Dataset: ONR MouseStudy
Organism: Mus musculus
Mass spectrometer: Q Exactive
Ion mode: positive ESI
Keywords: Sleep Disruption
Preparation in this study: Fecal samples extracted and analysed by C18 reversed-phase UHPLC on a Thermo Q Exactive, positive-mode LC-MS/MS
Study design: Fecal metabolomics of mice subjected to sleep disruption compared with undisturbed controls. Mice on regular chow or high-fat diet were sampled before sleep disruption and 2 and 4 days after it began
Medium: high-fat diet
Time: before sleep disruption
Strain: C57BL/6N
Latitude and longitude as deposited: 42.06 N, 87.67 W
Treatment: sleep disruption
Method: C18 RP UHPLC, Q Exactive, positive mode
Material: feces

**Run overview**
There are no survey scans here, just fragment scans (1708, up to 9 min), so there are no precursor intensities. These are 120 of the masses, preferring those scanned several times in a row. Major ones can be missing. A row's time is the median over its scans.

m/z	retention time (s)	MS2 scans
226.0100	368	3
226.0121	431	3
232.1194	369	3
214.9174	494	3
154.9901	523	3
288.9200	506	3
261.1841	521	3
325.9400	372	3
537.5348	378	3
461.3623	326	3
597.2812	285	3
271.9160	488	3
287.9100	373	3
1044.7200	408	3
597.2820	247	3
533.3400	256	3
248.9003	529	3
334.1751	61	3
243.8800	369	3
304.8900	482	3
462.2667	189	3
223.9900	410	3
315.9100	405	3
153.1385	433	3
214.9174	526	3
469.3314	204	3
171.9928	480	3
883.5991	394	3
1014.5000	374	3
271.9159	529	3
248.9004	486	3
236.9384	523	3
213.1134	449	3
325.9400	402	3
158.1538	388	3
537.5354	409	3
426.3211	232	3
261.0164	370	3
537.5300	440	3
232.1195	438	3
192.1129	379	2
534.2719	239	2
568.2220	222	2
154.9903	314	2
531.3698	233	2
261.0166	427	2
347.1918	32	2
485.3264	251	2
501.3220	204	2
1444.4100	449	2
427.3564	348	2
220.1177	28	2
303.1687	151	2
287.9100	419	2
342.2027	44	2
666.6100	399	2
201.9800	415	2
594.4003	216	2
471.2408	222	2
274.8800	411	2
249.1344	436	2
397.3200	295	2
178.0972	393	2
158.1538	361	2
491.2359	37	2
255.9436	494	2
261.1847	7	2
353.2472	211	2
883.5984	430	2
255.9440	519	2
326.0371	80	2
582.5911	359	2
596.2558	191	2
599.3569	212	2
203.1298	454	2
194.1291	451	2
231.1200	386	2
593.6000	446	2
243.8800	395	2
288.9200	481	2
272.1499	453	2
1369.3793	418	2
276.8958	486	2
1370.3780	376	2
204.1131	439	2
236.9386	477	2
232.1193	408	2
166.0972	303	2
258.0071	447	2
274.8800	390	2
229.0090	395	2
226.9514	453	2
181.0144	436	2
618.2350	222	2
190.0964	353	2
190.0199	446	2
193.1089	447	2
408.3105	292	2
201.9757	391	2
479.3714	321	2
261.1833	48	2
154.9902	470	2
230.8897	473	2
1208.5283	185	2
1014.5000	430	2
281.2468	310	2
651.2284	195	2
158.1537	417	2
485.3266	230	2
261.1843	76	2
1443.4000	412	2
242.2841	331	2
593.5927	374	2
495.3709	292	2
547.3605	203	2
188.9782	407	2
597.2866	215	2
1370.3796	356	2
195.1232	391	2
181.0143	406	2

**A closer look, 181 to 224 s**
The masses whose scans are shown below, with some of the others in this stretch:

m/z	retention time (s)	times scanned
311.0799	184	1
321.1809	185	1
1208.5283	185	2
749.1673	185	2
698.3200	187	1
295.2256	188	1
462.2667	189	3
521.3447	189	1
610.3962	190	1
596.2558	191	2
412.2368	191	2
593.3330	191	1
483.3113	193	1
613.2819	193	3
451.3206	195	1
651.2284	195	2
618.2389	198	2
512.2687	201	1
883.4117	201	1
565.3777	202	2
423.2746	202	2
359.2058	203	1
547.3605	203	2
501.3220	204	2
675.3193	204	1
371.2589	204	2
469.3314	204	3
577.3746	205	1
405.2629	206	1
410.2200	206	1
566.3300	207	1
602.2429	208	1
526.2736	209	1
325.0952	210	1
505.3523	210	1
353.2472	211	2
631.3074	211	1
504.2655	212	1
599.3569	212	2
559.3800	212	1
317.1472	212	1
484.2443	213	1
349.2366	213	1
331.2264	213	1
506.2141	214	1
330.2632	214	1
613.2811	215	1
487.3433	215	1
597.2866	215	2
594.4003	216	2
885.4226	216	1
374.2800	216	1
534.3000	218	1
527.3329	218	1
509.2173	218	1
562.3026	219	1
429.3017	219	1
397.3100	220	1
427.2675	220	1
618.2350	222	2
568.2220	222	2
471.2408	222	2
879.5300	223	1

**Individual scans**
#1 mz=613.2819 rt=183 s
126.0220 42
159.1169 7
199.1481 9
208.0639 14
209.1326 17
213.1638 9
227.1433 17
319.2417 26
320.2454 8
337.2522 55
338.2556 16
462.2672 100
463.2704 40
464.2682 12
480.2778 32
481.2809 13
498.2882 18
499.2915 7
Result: [M+NH4]+ of C26H45NO10S2; a weak lead is 3-Sulfocholyltaurine, CC(CCC(=O)NCCS(=O)(=O)O)C1CCC2C3C(O)CC4CC(OS(=O)(=O)O)CCC4(C)C3CC(O)C12C or something close to it. (p = 0.52).
Ranked candidates for C26H45NO10S2 [M+NH4]+: 0.28 3-Sulfocholyltaurine, CC(CCC(=O)NCCS(=O)(=O)O)C1CCC2C3C(O)CC4CC(OS(=O)(=O)O)CCC4(C)C3CC(O)C12C | 0.14 CC(CCC(=O)NCCS(=O)(=O)O)C1CCC2C3C(OS(=O)(=O)O)CC4CC(O)CCC4(C)C3CC(O)C12C | 0.03 CC(CCC(=O)NCCS(=O)(=O)O)C1CCC2C3C(O)CC4CC(O)CCC4(C)C3CC(OS(=O)(=O)O)C12C (in silico) | 0.55 not listed
Peaks: 126.0220 C2H8NO3S+ | 159.1169 C12H15+ | 199.1481 C15H19+ | 208.0639 C7H14NO4S+ | 213.1638 C16H21+ | 227.1433 C16H19O+ | 462.2672 C22H40NO9+ | 464.2682 C22H42NO7S+ | 480.2778 C22H42NO10+

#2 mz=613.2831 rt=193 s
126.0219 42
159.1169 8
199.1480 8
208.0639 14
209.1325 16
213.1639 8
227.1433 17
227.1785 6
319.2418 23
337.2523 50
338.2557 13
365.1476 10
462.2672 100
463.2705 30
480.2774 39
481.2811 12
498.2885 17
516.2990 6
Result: [M+NH4]+ of C26H45NO10S2; a weak lead is 3-Sulfocholyltaurine, CC(CCC(=O)NCCS(=O)(=O)O)C1CCC2C3C(O)CC4CC(OS(=O)(=O)O)CCC4(C)C3CC(O)C12C or something close to it. (p = 0.52). Likely class: Steroids and steroid derivatives.
Ranked candidates for C26H45NO10S2 [M+NH4]+: 0.28 3-Sulfocholyltaurine, CC(CCC(=O)NCCS(=O)(=O)O)C1CCC2C3C(O)CC4CC(OS(=O)(=O)O)CCC4(C)C3CC(O)C12C | 0.14 CC(CCC(=O)NCCS(=O)(=O)O)C1CCC2C3C(OS(=O)(=O)O)CC4CC(O)CCC4(C)C3CC(O)C12C | 0.03 CC(CCC(=O)NCCS(=O)(=O)O)C1CCC2C3C(O)CC4CC(O)CCC4(C)C3CC(OS(=O)(=O)O)C12C (in silico) | 0.55 not listed
Peaks: 126.0219 C2H8NO3S+ | 159.1169 C12H15+ | 199.1480 C15H19+ | 208.0639 C7H14NO4S+ | 213.1639 C16H21+ | 227.1433 C16H19O+ | 227.1785 C17H23+ | 365.1476 C16H29O5S2+ | 462.2672 C22H40NO9+ | 480.2774 C22H42NO10+ | 498.2885 C23H48NO6S2+ | 516.2990 C26H46NO7S+ loss of H3NO3S

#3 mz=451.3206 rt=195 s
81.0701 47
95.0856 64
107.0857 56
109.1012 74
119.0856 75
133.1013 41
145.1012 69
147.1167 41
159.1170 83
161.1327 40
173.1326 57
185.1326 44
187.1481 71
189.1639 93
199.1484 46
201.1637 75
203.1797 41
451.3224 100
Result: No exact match. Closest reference: 3-Hydroxy-11-ursen-28,13-olide, CC1CCC23CCC4(C)C5(C)CCC6C(C)(C)C(O)CCC6(C)C5C=CC4(OC2=O)C3C1C ([M+H-H2O]+ 437.3414), shifted by +13.9793 (+O -H2). That gives C30H43O3+. Reads as CH2 oxidized to a carbonyl. The scaffold is a hypothesis.
Peaks: 81.0701 C6H9+ | 95.0856 C7H11+ | 107.0857 C8H11+ | 109.1012 C8H13+ | 119.0856 C9H11+ | 133.1013 C10H13+ | 145.1012 C11H13+ | 147.1167 C11H15+ | 159.1170 C12H15+ | 161.1327 C12H17+ | 173.1326 C13H17+ | 185.1326 C14H17+ | 187.1481 C14H19+ | 189.1639 C14H21+ | 199.1484 C15H19+ | 201.1637 C15H21+ | 203.1797 C15H23+ | 451.3224 C30H43O3+ precursor

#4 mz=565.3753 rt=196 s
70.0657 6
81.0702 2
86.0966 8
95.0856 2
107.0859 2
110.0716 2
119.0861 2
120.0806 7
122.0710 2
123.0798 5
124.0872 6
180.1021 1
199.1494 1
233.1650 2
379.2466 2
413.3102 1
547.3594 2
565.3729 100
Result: Small ions: 120.0806 C8H10N+, 119.0861 C9H11+, 107.0859 C8H11+, 95.0856 C7H11+, 86.0966 C5H12N+, 81.0702 C6H9+, 70.0657 C4H8N+. Often a marker: 120.0806 (phenylalanine immonium), 86.0966 (leucine or isoleucine immonium), 70.0657 (proline immonium); isomers are possible.

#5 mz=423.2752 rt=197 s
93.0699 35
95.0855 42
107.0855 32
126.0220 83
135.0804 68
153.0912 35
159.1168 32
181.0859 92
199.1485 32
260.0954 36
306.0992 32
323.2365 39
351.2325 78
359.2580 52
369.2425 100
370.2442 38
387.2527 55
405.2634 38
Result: Likely formula C24H38O6 ([M+H]+, ion C24H39O6+). This scan alone may not settle the call. (p = 0.85).
Peaks: 93.0699 C7H9+ | 95.0855 C7H11+ | 107.0855 C8H11+ | 135.0804 C9H11O+ | 153.0912 C9H13O2+ | 159.1168 C12H15+ | 181.0859 C10H13O3+ | 199.1485 C15H19+ | 323.2365 C23H31O+ | 351.2325 C24H31O2+ | 359.2580 C23H35O3+ loss of CH2O2 + H2O | 369.2425 C24H33O3+ loss of 3 H2O | 387.2527 C24H35O4+ loss of 2 H2O | 405.2634 C24H37O5+ loss of H2O

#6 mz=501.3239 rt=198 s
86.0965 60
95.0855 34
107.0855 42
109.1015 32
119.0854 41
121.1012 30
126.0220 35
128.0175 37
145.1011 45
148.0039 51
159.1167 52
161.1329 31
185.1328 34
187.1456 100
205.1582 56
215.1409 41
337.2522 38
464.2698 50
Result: Small ions: 161.1329 C12H17+, 159.1167 C12H15+, 145.1011 C11H13+, 121.1012 C9H13+, 119.0854 C9H11+, 109.1015 C8H13+, 107.0855 C8H11+, 95.0855 C7H11+, 86.0965 C5H12N+. Often a marker: 86.0965 (leucine or isoleucine immonium); isomers are possible.

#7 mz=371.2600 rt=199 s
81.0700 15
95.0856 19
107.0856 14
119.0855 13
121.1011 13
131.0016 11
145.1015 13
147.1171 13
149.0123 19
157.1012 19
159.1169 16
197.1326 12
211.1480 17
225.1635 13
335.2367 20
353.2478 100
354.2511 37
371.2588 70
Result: Tentative composition C24H35O3+. (p = 0.89).
Peaks: 81.0700 C6H9+ | 95.0856 C7H11+ | 107.0856 C8H11+ | 119.0855 C9H11+ | 121.1011 C9H13+ | 145.1015 C11H13+ | 147.1171 C11H15+ | 157.1012 C12H13+ | 159.1169 C12H15+ | 197.1326 C15H17+ | 211.1480 C16H19+ | 225.1635 C17H21+ | 335.2367 C24H31O+ loss of 2 H2O | 353.2478 C24H33O2+ loss of H2O | 371.2588 C24H35O3+ precursor

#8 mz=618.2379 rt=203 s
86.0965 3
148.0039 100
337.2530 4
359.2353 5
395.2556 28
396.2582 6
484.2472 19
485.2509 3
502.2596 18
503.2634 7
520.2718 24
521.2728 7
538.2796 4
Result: [M+Na]+ of C26H45NO10S2; a weak lead is 3-Sulfocholyltaurine, CC(CCC(=O)NCCS(=O)(=O)O)C1CCC2C3C(O)CC4CC(OS(=O)(=O)O)CCC4(C)C3CC(O)C12C or something close to it. (p = 0.52).
Ranked candidates for C26H45NO10S2 [M+Na]+: 0.14 3-Sulfocholyltaurine, CC(CCC(=O)NCCS(=O)(=O)O)C1CCC2C3C(O)CC4CC(OS(=O)(=O)O)CCC4(C)C3CC(O)C12C | 0.09 CC(CCC(=O)NCCS(=O)(=O)O)C1CCC2C3C(OS(=O)(=O)O)CC4CC(O)CCC4(C)C3CC(O)C12C | 0.07 CC(CCC(=O)NCCS(=O)(=O)O)C1CCC2C3C(OS(=O)(=O)O)C(O)C4CC(O)CCC4(C)C3CCC12C | 0.70 not listed
Peaks: 520.2718 C26H43NNaO6S+ loss of H2O4S | 538.2796 C26H45NNaO7S+ loss of SO3

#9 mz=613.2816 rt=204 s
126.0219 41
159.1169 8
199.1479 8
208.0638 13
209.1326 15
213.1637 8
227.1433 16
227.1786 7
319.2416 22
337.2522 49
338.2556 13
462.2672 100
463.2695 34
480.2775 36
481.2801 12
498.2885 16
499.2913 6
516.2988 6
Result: [M+NH4]+ of C26H45NO10S2; a weak lead is 3-Sulfocholyltaurine, CC(CCC(=O)NCCS(=O)(=O)O)C1CCC2C3C(O)CC4CC(OS(=O)(=O)O)CCC4(C)C3CC(O)C12C or something close to it. (p = 0.52). Likely class: Steroids and steroid derivatives.
Ranked candidates for C26H45NO10S2 [M+NH4]+: 0.28 3-Sulfocholyltaurine, CC(CCC(=O)NCCS(=O)(=O)O)C1CCC2C3C(O)CC4CC(OS(=O)(=O)O)CCC4(C)C3CC(O)C12C | 0.14 CC(CCC(=O)NCCS(=O)(=O)O)C1CCC2C3C(OS(=O)(=O)O)CC4CC(O)CCC4(C)C3CC(O)C12C | 0.03 CC(CCC(=O)NCCS(=O)(=O)O)C1CCC2C3C(O)CC4CC(O)CCC4(C)C3CC(OS(=O)(=O)O)C12C (in silico) | 0.55 not listed
Peaks: 126.0219 C2H8NO3S+ | 159.1169 C12H15+ | 199.1479 C15H19+ | 208.0638 C7H14NO4S+ | 213.1637 C16H21+ | 227.1433 C16H19O+ | 227.1786 C17H23+ | 462.2672 C22H40NO9+ | 480.2775 C22H42NO10+ | 498.2885 C23H48NO6S2+ | 516.2988 C26H46NO7S+ loss of H3NO3S

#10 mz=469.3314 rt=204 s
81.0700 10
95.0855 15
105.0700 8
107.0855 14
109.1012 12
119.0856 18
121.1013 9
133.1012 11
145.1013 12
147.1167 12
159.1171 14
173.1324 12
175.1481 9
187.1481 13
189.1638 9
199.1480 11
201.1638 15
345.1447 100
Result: Ion formula C30H45O4+; adduct and structure open. (p = 0.99).
Peaks: 81.0700 C6H9+ | 95.0855 C7H11+ | 105.0700 C8H9+ | 107.0855 C8H11+ | 109.1012 C8H13+ | 119.0856 C9H11+ | 121.1013 C9H13+ | 133.1012 C10H13+ | 145.1013 C11H13+ | 147.1167 C11H15+ | 159.1171 C12H15+ | 173.1324 C13H17+ | 175.1481 C13H19+ | 187.1481 C14H19+ | 189.1638 C14H21+ | 199.1480 C15H19+ | 201.1638 C15H21+

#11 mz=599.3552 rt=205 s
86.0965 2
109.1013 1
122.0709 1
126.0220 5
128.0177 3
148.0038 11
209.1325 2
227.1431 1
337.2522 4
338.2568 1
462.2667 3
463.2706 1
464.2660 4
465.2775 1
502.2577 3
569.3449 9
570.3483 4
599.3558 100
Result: Losses from the precursor: CH2O to 569.3449. Small ions: 122.0709 C6H8N3+, 109.1013 C8H13+, 86.0965 C5H12N+. Often a marker: 86.0965 (leucine or isoleucine immonium); isomers are possible.

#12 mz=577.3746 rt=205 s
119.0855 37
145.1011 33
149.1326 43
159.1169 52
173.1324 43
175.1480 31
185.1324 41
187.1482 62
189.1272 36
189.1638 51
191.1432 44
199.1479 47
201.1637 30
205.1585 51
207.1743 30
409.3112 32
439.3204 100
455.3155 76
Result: Small ions: 173.1324 C13H17+, 159.1169 C12H15+, 149.1326 C11H17+, 145.1011 C11H13+, 119.0855 C9H11+. Candidate ion formulas, none certain: C33H53O8+ 0.25. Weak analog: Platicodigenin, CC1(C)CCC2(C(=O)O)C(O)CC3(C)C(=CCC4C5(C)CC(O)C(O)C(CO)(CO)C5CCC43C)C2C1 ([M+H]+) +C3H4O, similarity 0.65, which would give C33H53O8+.

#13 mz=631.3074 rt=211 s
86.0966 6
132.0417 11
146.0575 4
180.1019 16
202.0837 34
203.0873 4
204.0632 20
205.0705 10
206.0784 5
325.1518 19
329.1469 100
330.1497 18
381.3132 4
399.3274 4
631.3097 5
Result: Tentative composition C33H44N4NaO7+. (p = 0.51).
Ranked candidates for C33H44N4O7 [M+Na]+: 0.25 CCC1=C(C)C(Cc2[nH]c(Cc3[nH]c(CC4NC(=O)C(C)=C4CCO)c(C)c3CCC(=O)O)c(CCC(=O)O)c2C)NC1=O | 0.75 not listed
Peaks: 86.0966 C5H12N+ | 132.0417 C6H7NNaO+ | 146.0575 C7H9NNaO+ | 180.1019 C10H14NO2+ | 202.0837 C10H13NNaO2+ | 204.0632 C9H11NNaO3+ | 631.3097 C33H44N4NaO7+ precursor

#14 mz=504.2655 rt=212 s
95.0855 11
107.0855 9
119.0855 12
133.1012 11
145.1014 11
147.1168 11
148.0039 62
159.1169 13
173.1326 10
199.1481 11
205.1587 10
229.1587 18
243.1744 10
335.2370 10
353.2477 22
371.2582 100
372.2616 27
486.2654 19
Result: Ion formula C24H42NO8S+; adduct and structure open. (p = 0.91). Likely class: Steroids and steroid derivatives. This scan alone may not settle the call.
Peaks: 95.0855 C7H11+ | 107.0855 C8H11+ | 119.0855 C9H11+ | 133.1012 C10H13+ | 145.1014 C11H13+ | 147.1168 C11H15+ | 159.1169 C12H15+ | 173.1326 C13H17+ | 199.1481 C15H19+ | 205.1587 C14H21O+ | 229.1587 C16H21O+ | 243.1744 C17H23O+

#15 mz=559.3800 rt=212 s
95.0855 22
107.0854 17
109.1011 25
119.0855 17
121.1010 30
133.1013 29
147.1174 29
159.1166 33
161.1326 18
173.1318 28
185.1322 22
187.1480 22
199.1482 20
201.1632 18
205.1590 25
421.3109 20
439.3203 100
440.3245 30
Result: Small ions: 161.1326 C12H17+, 159.1166 C12H15+, 147.1174 C11H15+, 133.1013 C10H13+, 121.1010 C9H13+, 119.0855 C9H11+, 109.1011 C8H13+, 107.0854 C8H11+, 95.0855 C7H11+.

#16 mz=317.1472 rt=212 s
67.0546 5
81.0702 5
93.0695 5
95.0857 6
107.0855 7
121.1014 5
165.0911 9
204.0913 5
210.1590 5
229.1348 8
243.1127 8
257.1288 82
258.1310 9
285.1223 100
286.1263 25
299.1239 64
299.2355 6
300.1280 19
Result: Likely formula C17H20N2O4 ([M+H]+, ion C17H21N2O4+). (p = 0.83).
Peaks: 67.0546 C5H7+ | 81.0702 C6H9+ | 93.0695 C7H9+ | 95.0857 C7H11+ | 107.0855 C8H11+ | 121.1014 C9H13+ | 165.0911 C10H13O2+ | 229.1348 C14H17N2O+ loss of C3H4O3 | 243.1127 C14H15N2O2+ loss of C3H6O2 | 257.1288 C15H17N2O2+ loss of C2H4O2 | 285.1223 C16H17N2O3+ loss of CH4O

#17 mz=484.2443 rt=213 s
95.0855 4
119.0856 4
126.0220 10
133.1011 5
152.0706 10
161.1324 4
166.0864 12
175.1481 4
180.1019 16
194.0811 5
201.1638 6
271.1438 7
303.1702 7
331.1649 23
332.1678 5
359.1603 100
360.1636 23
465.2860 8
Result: Likely formula C26H33N3O6 ([M+H]+, ion C26H34N3O6+). (p = 0.90).
Peaks: 95.0855 C7H11+ | 119.0856 C9H11+ | 133.1011 C10H13+ | 152.0706 C8H10NO2+ | 161.1324 C12H17+ | 166.0864 C9H12NO2+ | 175.1481 C13H19+ | 180.1019 C10H14NO2+ | 194.0811 C10H12NO3+ | 201.1638 C15H21+ | 271.1438 C16H19N2O2+ | 303.1702 C17H23N2O3+ | 331.1649 C18H23N2O4+ | 359.1603 C19H23N2O5+

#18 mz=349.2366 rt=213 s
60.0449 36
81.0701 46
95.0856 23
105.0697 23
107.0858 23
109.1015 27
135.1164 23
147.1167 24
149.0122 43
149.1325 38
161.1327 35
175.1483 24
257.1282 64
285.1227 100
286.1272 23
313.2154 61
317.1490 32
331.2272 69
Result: Tentative composition C21H33O4+. This ion alone may not settle the call. (p = 0.87).
Peaks: 81.0701 C6H9+ | 95.0856 C7H11+ | 105.0697 C8H9+ | 107.0858 C8H11+ | 109.1015 C8H13+ | 135.1164 C10H15+ | 147.1167 C11H15+ | 149.1325 C11H17+ | 161.1327 C12H17+ | 175.1483 C13H19+ | 313.2154 C21H29O2+ loss of 2 H2O | 331.2272 C21H31O3+ loss of H2O

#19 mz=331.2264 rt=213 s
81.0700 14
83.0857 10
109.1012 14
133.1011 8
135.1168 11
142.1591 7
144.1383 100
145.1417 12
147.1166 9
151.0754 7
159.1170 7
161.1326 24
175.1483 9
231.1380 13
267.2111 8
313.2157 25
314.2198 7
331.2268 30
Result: Likely formula C21H30O3 ([M+H]+, ion C21H31O3+).

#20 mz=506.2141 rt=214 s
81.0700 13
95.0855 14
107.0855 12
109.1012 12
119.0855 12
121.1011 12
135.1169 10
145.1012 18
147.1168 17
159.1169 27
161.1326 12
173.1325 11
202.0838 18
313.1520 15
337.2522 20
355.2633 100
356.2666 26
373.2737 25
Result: Small ions: 173.1325 C13H17+, 161.1326 C12H17+, 159.1169 C12H15+, 147.1168 C11H15+, 145.1012 C11H13+, 135.1169 C10H15+, 121.1011 C9H13+, 119.0855 C9H11+, 109.1012 C8H13+, 107.0855 C8H11+, 95.0855 C7H11+, 81.0700 C6H9+.

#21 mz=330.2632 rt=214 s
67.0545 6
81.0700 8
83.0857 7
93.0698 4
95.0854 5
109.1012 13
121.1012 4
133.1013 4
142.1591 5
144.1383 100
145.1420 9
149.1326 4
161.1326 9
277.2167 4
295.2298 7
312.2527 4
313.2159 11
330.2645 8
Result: Likely formula C18H35NO4 ([M+H]+, ion C18H36NO4+). (p = 0.81).
Peaks: 67.0545 C5H7+ | 81.0700 C6H9+ | 83.0857 C6H11+ | 93.0698 C7H9+ | 95.0854 C7H11+ | 109.1012 C8H13+ | 121.1012 C9H13+ | 133.1013 C10H13+ | 142.1591 C9H20N+ | 144.1383 C8H18NO+ | 149.1326 C11H17+ | 161.1326 C12H17+ | 277.2167 C18H29O2+ loss of 2 H2O + NH3 | 312.2527 C18H34NO3+ loss of H2O | 330.2645 C18H36NO4+ precursor

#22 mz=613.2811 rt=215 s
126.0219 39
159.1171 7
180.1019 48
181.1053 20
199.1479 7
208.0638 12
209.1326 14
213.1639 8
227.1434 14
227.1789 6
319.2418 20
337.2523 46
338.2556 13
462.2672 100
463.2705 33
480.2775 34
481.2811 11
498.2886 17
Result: [M+NH4]+ of C26H45NO10S2; a weak lead is 3-Sulfocholyltaurine, CC(CCC(=O)NCCS(=O)(=O)O)C1CCC2C3C(O)CC4CC(OS(=O)(=O)O)CCC4(C)C3CC(O)C12C or something close to it. (p = 0.52).
Ranked candidates for C26H45NO10S2 [M+NH4]+: 0.28 3-Sulfocholyltaurine, CC(CCC(=O)NCCS(=O)(=O)O)C1CCC2C3C(O)CC4CC(OS(=O)(=O)O)CCC4(C)C3CC(O)C12C | 0.14 CC(CCC(=O)NCCS(=O)(=O)O)C1CCC2C3C(OS(=O)(=O)O)CC4CC(O)CCC4(C)C3CC(O)C12C | 0.03 CC(CCC(=O)NCCS(=O)(=O)O)C1CCC2C3C(O)CC4CC(O)CCC4(C)C3CC(OS(=O)(=O)O)C12C (in silico) | 0.55 not listed
Peaks: 126.0219 C2H8NO3S+ | 159.1171 C12H15+ | 180.1019 C10H14NO2+ | 199.1479 C15H19+ | 208.0638 C7H14NO4S+ | 213.1639 C16H21+ | 227.1434 C16H19O+ | 227.1789 C17H23+ | 462.2672 C22H40NO9+ | 480.2775 C22H42NO10+ | 498.2886 C23H48NO6S2+

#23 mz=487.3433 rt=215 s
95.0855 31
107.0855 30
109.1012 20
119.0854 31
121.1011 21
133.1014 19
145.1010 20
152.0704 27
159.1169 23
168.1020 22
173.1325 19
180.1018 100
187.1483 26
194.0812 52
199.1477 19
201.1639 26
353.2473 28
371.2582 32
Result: Ion formula C30H47O5+; adduct and structure open. (p = 1.00).
Peaks: 95.0855 C7H11+ | 107.0855 C8H11+ | 109.1012 C8H13+ | 119.0854 C9H11+ | 121.1011 C9H13+ | 133.1014 C10H13+ | 145.1010 C11H13+ | 159.1169 C12H15+ | 173.1325 C13H17+ | 187.1483 C14H19+ | 199.1477 C15H19+ | 201.1639 C15H21+ | 353.2473 C24H33O2+ | 371.2582 C24H35O3+

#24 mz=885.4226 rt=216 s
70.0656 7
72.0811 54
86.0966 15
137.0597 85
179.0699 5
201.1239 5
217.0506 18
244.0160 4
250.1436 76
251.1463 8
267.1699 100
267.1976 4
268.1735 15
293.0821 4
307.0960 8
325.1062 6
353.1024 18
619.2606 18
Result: Small ions: 86.0966 C5H12N+, 72.0811 C4H10N+, 70.0656 C4H8N+. Often a marker: 86.0966 (leucine or isoleucine immonium); isomers are possible.

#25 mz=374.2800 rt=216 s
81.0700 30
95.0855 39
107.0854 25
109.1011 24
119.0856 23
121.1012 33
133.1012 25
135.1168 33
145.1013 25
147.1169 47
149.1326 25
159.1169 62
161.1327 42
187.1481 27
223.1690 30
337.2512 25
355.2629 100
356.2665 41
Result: C22H36N3O2+ fits the precursor's mass; [M+H]+ of C22H35N3O2. Structure not assigned.
Peaks: 81.0700 C6H9+ | 95.0855 C7H11+ | 107.0854 C8H11+ | 109.1011 C8H13+ | 119.0856 C9H11+ | 121.1012 C9H13+ | 133.1012 C10H13+ | 135.1168 C10H15+ | 145.1013 C11H13+ | 147.1169 C11H15+ | 149.1326 C11H17+ | 159.1169 C12H15+ | 161.1327 C12H17+ | 187.1481 C14H19+ | 223.1690 C14H23O2+ | 337.2512 C22H31N3+• | 355.2629 C22H33N3O+•

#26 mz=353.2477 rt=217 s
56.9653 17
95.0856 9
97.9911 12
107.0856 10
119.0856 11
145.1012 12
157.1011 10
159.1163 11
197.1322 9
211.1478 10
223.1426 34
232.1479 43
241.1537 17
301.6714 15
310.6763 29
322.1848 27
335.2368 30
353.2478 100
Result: Ion formula C24H33O2+; adduct and structure open. This scan alone may not settle the call. (p = 0.98).
Ranked candidates: 0.19 3,12-Diketocholanic acid, CC(CCC(=O)O)C1CCC2C3CCC4CC(=O)CCC4(C)C3CC(=O)C12C as [M+H-2H2O]+ | 0.07 3-Oxo-5beta-chola-8(14),11-dien-24-oic Acid, CC(CCC(=O)O)C1CCC2=C3CCC4CC(=O)CCC4(C)C3C=CC21C as [M+H-H2O]+ | 0.74 not listed
Peaks: 95.0856 C7H11+ | 107.0856 C8H11+ | 119.0856 C9H11+ | 145.1012 C11H13+ | 157.1011 C12H13+ | 159.1163 C12H15+ | 197.1322 C15H17+ | 211.1478 C16H19+ | 335.2368 C24H31O+ loss of H2O | 353.2478 C24H33O2+ precursor

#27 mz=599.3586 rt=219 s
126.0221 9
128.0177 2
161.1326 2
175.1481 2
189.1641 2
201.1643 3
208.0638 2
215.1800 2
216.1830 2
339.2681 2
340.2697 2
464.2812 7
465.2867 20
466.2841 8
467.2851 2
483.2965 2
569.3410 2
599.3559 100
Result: Likely formula C33H52O8 ([M+Na]+, ion C33H52NaO8+). This ion alone may not settle the call. (p = 0.82).
Peaks: 161.1326 C12H17+ | 175.1481 C13H19+ | 189.1641 C14H21+ | 201.1643 C15H21+ | 215.1800 C16H23+ | 465.2867 C26H41O7+ | 483.2965 C26H43O8+ | 569.3410 C32H50NaO7+ loss of CH2O | 599.3559 C33H52NaO8+ precursor

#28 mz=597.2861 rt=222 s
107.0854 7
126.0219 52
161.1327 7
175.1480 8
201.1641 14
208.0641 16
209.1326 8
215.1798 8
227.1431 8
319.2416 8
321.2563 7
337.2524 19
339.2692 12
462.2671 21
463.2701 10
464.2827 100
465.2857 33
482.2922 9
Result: [M+NH4]+ of C26H45NO9S2; a weak lead is Taurochenodeoxycholic acid 3-sulfate, CC(CCC(=O)NCCS(=O)(=O)O)C1CCC2C3C(O)CC4CC(OS(=O)(=O)O)CCC4(C)C3CCC12C or something close to it. (p = 0.58).
Ranked candidates for C26H45NO9S2 [M+NH4]+: 0.18 Taurochenodeoxycholic acid 3-sulfate, CC(CCC(=O)NCCS(=O)(=O)O)C1CCC2C3C(O)CC4CC(OS(=O)(=O)O)CCC4(C)C3CCC12C | 0.04 Taurochenodeoxycholic acid 7-sulfate, CC(CCC(=O)NCCS(=O)(=O)O)C1CCC2C3C(OS(=O)(=O)O)CC4CC(O)CCC4(C)C3CCC12C | 0.78 not listed
Peaks: 107.0854 C8H11+ | 126.0219 C2H8NO3S+ | 161.1327 C12H17+ | 175.1480 C13H19+ | 201.1641 C15H21+ | 208.0641 C7H14NO4S+ | 215.1798 C16H23+ | 227.1431 C16H19O+ | 339.2692 C24H35O+ | 462.2671 C22H40NO9+ | 464.2827 C22H42NO9+

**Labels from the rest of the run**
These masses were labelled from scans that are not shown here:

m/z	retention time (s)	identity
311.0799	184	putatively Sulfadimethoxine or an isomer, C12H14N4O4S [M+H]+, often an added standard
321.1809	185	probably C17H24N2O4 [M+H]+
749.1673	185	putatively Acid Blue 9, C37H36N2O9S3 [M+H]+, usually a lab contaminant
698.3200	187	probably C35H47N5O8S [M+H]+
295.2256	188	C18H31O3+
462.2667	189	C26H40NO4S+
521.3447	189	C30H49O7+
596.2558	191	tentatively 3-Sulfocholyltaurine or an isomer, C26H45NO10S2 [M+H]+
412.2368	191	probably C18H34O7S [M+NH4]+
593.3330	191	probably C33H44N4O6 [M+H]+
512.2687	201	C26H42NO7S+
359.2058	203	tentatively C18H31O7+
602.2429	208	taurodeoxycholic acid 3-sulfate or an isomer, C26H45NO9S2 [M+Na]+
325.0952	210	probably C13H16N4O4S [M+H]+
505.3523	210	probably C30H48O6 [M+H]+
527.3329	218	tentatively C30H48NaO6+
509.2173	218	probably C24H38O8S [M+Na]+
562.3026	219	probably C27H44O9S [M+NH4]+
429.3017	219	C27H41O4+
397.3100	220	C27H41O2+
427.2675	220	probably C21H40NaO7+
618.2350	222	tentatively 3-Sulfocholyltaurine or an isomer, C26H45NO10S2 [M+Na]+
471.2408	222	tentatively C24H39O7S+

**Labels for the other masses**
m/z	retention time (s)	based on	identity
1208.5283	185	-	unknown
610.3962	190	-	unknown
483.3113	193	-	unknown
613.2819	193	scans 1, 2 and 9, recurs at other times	tentatively 3-Sulfocholyltaurine or an isomer, C26H45NO10S2 [M+NH4]+ (perhaps background, or a peak's tail)
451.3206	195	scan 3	C30H43O3+
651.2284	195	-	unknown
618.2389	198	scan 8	tentatively 3-Sulfocholyltaurine or an isomer, C26H45NO10S2 [M+Na]+
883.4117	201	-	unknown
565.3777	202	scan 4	unknown
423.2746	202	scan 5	probably C24H38O6 [M+H]+
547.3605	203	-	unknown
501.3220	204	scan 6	unknown
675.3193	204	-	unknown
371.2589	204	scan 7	tentatively C24H35O3+
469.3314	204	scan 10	C30H45O4+
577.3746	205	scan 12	unknown
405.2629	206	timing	probably [M+H-H2O]+ of the molecule that gives 423.2746 (C24H38O6)
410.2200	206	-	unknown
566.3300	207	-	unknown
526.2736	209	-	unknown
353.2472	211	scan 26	probably C24H33O2+
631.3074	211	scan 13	tentatively C33H44N4NaO7+
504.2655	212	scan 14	probably C24H42NO8S+
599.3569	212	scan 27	probably C33H52O8 [M+Na]+
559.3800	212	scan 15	unknown
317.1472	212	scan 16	probably C17H20N2O4 [M+H]+
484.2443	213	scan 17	probably C26H33N3O6 [M+H]+
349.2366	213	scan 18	tentatively C21H33O4+
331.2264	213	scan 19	probably C21H30O3 [M+H]+
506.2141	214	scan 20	unknown
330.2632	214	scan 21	probably C18H35NO4 [M+H]+
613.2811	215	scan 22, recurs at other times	tentatively 3-Sulfocholyltaurine or an isomer, C26H45NO10S2 [M+NH4]+ (perhaps background, or a peak's tail)
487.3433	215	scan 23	C30H47O5+
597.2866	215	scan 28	tentatively Taurochenodeoxycholic acid 3-sulfate or an isomer, C26H45NO9S2 [M+NH4]+
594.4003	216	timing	probably [M+NH4]+ of the molecule that gives 599.3569 (C33H52O8)
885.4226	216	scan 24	unknown
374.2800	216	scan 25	probably C22H35N3O2 [M+H]+
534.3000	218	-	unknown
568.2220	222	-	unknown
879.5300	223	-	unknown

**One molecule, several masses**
- At 202 s, 2 masses probably come from one molecule, C24H38O6: 423.2746 [M+H]+ and 405.2629 [M+H-H2O]+.
- At 212 s, 2 masses probably come from one molecule, C33H52O8: 599.3569 [M+Na]+ and 594.4003 [M+NH4]+.